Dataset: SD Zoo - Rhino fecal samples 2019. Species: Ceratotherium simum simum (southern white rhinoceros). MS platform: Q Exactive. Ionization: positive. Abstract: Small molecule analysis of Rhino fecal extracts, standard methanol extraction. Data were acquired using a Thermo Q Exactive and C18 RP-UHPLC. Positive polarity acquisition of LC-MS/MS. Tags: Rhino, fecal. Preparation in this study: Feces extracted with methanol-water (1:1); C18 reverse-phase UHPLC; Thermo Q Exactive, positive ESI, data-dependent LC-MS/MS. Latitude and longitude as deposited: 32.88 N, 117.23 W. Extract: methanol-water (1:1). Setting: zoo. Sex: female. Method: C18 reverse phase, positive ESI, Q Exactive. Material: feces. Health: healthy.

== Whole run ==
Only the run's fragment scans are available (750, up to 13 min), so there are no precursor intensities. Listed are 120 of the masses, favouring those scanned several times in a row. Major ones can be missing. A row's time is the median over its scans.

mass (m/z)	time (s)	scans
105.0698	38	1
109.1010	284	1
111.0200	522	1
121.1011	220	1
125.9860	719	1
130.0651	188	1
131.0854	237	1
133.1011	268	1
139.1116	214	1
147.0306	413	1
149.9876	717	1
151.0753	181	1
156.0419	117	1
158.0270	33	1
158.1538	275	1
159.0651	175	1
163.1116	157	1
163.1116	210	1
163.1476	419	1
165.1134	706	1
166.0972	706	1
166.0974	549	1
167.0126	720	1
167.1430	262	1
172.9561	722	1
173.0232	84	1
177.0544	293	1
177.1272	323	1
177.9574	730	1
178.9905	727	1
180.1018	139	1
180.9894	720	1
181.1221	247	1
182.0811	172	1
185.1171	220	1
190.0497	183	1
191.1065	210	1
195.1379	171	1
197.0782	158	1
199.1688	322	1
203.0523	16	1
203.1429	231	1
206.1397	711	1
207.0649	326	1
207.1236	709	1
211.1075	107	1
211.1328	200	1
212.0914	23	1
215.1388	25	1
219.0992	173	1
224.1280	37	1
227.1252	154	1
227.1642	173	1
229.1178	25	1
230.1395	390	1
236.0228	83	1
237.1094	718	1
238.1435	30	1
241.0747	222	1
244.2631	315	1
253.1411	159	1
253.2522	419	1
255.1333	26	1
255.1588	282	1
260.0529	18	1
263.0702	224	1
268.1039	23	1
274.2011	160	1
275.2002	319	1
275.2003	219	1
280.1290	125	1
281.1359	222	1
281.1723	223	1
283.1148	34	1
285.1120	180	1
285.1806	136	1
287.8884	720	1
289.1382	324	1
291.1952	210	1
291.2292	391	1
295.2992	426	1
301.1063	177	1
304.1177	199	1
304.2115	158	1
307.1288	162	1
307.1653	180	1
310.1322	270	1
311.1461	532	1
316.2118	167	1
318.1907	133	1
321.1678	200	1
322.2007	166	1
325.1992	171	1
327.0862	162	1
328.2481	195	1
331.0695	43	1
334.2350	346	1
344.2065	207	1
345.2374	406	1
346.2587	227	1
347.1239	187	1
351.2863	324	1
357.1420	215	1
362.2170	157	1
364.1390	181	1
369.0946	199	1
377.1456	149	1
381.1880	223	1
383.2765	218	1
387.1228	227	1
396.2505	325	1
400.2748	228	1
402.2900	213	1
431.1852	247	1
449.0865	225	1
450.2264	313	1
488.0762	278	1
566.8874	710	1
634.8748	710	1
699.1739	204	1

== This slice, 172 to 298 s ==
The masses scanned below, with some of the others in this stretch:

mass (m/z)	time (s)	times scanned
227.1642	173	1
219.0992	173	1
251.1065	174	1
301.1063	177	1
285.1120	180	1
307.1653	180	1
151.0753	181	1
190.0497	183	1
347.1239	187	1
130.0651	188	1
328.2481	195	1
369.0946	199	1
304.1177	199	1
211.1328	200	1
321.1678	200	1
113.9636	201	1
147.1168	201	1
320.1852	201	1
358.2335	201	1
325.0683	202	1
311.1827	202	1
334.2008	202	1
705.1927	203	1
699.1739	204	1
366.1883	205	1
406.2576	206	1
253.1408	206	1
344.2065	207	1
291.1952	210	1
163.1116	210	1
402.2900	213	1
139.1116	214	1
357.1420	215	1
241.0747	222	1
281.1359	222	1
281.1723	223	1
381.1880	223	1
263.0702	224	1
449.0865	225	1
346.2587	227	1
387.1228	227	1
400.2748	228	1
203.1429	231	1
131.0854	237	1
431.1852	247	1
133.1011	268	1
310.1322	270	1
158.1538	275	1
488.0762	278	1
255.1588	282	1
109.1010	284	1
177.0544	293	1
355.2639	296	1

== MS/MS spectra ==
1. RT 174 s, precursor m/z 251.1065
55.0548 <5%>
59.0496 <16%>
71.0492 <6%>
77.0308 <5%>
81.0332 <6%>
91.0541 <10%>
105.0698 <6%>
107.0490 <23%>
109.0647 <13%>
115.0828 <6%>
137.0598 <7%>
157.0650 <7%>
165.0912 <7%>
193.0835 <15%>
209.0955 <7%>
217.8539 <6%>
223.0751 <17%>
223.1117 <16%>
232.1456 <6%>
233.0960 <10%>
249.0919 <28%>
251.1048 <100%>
Losses from the precursor: H2O to 233.0960, CO to 223.1117, C2H4 to 223.0751, C2H2O to 209.0955. Low-mass fragments fit 107.0490 C7H7O+, 105.0698 C8H9+, 91.0541 C7H7+, 81.0332 C5H5O+, 71.0492 C4H7O+, 59.0496 C3H7O+. Often a marker: 91.0541 (benzyl or tropylium); isomers are possible. No formula scored well. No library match.

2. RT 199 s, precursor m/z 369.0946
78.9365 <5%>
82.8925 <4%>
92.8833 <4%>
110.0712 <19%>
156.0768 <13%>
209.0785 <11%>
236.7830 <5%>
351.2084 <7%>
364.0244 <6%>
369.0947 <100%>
Ion formula probably C18H18NaO7+. This scan alone may not settle the call.

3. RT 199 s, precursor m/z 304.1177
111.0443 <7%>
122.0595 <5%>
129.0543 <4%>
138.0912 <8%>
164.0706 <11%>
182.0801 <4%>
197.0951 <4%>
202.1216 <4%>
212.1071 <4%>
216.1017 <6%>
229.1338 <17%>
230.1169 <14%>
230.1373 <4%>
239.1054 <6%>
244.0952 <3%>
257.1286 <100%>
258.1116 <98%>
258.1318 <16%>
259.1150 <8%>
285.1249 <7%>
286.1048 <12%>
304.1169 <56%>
Losses from the precursor: CH2O2 to 258.1116, C2H2O3 to 230.1169. Low-mass fragments fit 138.0912 C8H12NO+, 122.0595 C7H8NO+, 111.0443 C6H7O2+. No formula scored well. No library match.

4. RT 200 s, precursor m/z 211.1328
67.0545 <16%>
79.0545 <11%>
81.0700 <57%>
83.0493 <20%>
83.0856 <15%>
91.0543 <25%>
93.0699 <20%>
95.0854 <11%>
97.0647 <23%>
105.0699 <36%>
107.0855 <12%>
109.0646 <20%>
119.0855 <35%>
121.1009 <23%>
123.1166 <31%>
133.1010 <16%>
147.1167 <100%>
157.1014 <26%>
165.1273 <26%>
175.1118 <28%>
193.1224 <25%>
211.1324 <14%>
Tentatively the lipid FA 12:2;O2 (C12H20O4, [M+H-H2O]+).
Peaks:
67.0545 C5H7+
79.0545 C6H7+
81.0700 C6H9+
83.0493 C5H7O+
83.0856 C6H11+
91.0543 C7H7+
93.0699 C7H9+
95.0854 C7H11+
97.0647 C6H9O+
105.0699 C8H9+
107.0855 C8H11+
109.0646 C7H9O+
119.0855 C9H11+
121.1009 C9H13+
123.1166 C9H15+
133.1010 C10H13+
147.1167 C11H15+
157.1014 C12H13+
165.1273 C11H17O+
175.1118 C12H15O+
193.1224 C12H17O2+
211.1324 C12H19O3+ (precursor)

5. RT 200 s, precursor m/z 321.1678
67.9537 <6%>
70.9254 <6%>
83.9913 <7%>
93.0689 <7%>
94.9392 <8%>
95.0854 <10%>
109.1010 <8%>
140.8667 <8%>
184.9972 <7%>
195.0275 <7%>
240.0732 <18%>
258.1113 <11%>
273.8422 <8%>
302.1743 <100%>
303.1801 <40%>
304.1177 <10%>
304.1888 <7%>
Low-mass fragments fit 109.1010 C8H13+, 95.0854 C7H11+. No formula scored well. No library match.

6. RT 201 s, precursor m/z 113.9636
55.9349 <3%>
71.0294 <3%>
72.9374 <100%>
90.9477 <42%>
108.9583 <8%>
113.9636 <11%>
Reads as iron adduct ion (FeC2H4NO+).

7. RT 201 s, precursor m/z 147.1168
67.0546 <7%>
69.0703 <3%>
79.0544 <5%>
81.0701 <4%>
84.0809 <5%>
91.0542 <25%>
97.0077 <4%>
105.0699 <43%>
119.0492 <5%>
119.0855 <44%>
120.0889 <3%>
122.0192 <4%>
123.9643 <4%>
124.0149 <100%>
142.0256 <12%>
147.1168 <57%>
The ion is C11H15+. This ion alone may not settle the call.

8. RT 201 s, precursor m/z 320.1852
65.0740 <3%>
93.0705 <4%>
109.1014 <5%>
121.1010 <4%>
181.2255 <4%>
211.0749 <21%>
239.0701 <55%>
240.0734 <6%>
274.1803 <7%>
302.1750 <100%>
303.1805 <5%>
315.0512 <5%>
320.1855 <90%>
Likely formula C18H25NO4 ([M+H]+, ion C18H26NO4+).
Peaks:
109.1014 C8H13+
121.1010 C9H13+
274.1803 C17H24NO2+
302.1750 C18H24NO3+
320.1855 C18H26NO4+ (precursor)

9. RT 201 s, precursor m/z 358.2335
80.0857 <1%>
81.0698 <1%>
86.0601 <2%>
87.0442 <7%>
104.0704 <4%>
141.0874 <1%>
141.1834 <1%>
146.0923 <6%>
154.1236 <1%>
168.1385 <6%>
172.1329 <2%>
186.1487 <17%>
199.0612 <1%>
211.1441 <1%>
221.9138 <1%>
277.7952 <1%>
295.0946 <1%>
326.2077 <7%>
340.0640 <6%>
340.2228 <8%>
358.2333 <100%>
Ion formula probably C17H32N3O5+. This scan alone may not settle the call.
Peaks:
81.0698 C6H9+
86.0601 C4H8NO+
87.0442 C4H7O2+
104.0704 C4H10NO2+
146.0923 C5H12N3O2+
168.1385 C10H18NO+
172.1329 C9H18NO2+
186.1487 C10H20NO2+
211.1441 C11H19N2O2+
326.2077 C16H28N3O4+
340.2228 C17H30N3O4+
358.2333 C17H32N3O5+ (precursor)

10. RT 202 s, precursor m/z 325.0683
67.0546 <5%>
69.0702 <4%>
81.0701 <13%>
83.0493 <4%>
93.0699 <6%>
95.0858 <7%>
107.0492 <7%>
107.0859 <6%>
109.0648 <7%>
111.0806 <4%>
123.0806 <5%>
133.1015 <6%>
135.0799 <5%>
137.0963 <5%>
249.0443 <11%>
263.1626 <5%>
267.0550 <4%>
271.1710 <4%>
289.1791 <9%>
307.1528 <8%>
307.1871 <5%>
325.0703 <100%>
Low-mass fragments fit 137.0963 C9H13O+, 123.0806 C8H11O+, 111.0806 C7H11O+, 109.0648 C7H9O+, 107.0859 C8H11+, 107.0492 C7H7O+, 95.0858 C7H11+, 93.0699 C7H9+, 83.0493 C5H7O+, 81.0701 C6H9+, 69.0702 C5H9+, 67.0546 C5H7+. No formula scored well. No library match.

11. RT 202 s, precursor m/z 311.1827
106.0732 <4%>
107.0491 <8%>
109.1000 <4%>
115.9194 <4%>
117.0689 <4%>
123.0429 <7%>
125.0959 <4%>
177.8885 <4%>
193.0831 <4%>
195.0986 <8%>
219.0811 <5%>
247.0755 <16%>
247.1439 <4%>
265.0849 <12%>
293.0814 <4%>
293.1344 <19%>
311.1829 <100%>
Low-mass fragments fit 125.0959 C8H13O+, 107.0491 C7H7O+. No formula scored well. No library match.

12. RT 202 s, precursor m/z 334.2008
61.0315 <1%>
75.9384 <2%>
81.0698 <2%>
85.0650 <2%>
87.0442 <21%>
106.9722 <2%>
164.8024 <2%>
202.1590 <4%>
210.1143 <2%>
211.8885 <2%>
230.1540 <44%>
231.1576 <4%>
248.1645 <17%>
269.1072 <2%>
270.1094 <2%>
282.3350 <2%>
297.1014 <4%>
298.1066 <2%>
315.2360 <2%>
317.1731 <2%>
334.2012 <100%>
The ion is C19H28NO4+. This scan alone may not settle the call.
Peaks:
87.0442 C4H7O2+
202.1590 C14H20N+
230.1540 C15H20NO+
248.1645 C15H22NO2+
334.2012 C19H28NO4+ (precursor)
Ranked candidates for C19H27NO4 [M+H]+:
CCCCCCc1cc2c(cc1OC(C)(C)C(=O)O)C(=NO)CC2: 10%
CCCCCCc1cc2c(cc1OCCCC(=O)O)C(=NO)CC2: 5%
CCC(Oc1ccc(CC(=NO)C2CCCCC2)cc1C)C(=O)O: 3%
other: 82%

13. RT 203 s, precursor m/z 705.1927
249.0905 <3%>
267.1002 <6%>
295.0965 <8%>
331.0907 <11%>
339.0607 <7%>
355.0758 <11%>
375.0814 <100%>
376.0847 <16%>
Formula candidates: C36H37N2O9S2+ 0.22. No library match.

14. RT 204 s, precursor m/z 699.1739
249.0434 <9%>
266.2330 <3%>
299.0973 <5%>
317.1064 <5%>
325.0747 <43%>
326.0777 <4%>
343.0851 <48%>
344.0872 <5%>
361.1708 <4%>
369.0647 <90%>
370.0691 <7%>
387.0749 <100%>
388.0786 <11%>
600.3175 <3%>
Formula candidates: C34H35O14S+ 0.25. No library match.

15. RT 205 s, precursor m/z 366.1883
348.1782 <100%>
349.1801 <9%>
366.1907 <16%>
Ion formula probably C17H29NNaO6+. This ion alone may not settle the call.
Peaks:
348.1782 C17H27NNaO5+
366.1907 C17H29NNaO6+ (precursor)

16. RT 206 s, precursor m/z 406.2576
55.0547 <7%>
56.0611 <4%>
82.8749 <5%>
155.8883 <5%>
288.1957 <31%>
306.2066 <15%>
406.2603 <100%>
Ion formula probably C23H36NO5+. This scan alone may not settle the call.
Peaks:
55.0547 C4H7+
288.1957 C18H26NO2+
306.2066 C18H28NO3+
406.2603 C23H36NO5+ (precursor)

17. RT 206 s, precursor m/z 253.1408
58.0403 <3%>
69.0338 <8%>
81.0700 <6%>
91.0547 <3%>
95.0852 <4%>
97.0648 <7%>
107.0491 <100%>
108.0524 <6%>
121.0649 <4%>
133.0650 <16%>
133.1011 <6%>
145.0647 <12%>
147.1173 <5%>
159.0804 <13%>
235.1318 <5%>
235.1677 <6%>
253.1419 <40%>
Ion formula probably C12H22NaO4+. This spectrum alone may not be enough to confirm it.
Peaks:
69.0338 C4H5O+
81.0700 C6H9+
97.0648 C6H9O+
107.0491 C7H7O+
121.0649 C8H9O+
133.0650 C9H9O+
133.1011 C10H13+
147.1173 C11H15+
253.1419 C12H22NaO4+ (precursor)

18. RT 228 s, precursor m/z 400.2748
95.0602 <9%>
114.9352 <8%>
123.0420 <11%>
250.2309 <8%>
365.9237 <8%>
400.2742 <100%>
Ion formula probably C20H40NaO6+. The selected precursor is its M+1 isotope peak.

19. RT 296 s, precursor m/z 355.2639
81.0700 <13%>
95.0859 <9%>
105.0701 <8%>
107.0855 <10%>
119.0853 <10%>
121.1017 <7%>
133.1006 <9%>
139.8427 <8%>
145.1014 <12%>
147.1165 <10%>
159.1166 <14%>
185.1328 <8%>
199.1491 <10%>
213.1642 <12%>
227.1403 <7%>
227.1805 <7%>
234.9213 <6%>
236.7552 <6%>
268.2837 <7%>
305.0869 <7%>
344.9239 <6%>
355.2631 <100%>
Ion formula probably C24H35O2+. Class: Steroids and steroid derivatives. This scan alone may not settle the call.
Peaks:
81.0700 C6H9+
95.0859 C7H11+
105.0701 C8H9+
107.0855 C8H11+
119.0853 C9H11+
121.1017 C9H13+
133.1006 C10H13+
145.1014 C11H13+
147.1165 C11H15+
159.1166 C12H15+
185.1328 C14H17+
199.1491 C15H19+
213.1642 C16H21+
355.2631 C24H35O2+ (precursor)
Ranked candidates for C24H38O4 [M+H-2H2O]+:
Apocholic acid, CC(CCC(=O)O)C1CCC2=C3CCC4CC(O)CCC4(C)C3CC(O)C21C: 27%
CC(CCC(=O)O)C1CCC2C3C(O)CC4CCC=CC4(C)C3CC(O)C12C: 9%
other: 64%

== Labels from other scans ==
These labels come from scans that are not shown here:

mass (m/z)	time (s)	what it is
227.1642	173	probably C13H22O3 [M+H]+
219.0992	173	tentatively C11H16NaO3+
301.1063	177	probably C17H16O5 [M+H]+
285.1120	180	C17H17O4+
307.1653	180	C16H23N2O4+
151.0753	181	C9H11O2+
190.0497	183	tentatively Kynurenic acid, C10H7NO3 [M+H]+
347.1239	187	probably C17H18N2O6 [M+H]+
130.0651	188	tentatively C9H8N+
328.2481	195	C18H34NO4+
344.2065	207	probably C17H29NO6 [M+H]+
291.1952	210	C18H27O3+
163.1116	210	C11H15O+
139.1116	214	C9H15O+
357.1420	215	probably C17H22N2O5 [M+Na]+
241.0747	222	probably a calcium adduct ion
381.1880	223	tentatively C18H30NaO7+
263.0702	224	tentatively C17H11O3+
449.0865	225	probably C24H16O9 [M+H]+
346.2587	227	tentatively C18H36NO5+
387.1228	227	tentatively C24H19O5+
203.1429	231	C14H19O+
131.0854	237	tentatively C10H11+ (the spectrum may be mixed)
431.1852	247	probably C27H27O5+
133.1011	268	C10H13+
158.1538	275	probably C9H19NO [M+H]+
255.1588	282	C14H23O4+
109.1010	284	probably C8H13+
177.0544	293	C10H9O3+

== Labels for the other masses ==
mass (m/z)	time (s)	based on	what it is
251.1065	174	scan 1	unassigned
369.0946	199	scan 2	tentatively C18H18NaO7+
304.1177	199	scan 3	unassigned
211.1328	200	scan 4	tentatively FA 12:2;O2, C12H20O4 [M+H-H2O]+
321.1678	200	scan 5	unassigned
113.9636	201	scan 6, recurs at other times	probably an iron adduct ion (perhaps background, or a peak's tail)
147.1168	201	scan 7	probably C11H15+
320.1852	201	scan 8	probably C18H25NO4 [M+H]+
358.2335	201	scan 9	tentatively C17H32N3O5+
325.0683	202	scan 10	unassigned
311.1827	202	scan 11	unassigned
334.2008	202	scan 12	probably C19H28NO4+
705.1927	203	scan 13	unassigned
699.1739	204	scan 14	unassigned
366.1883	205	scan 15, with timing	probably [M+Na]+ of the molecule that gives 344.2065 (C17H29NO6)
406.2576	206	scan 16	tentatively C23H36NO5+
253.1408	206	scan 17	tentatively C12H22NaO4+
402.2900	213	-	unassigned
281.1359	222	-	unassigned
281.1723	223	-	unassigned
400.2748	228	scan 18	perhaps an isotope peak of C20H40NaO6+
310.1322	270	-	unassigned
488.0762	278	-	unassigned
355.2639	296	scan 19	tentatively C24H35O2+

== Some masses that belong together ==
- At 207 s, 2 masses probably come from one molecule, C17H29NO6: 344.2065 [M+H]+ and 366.1883 [M+Na]+.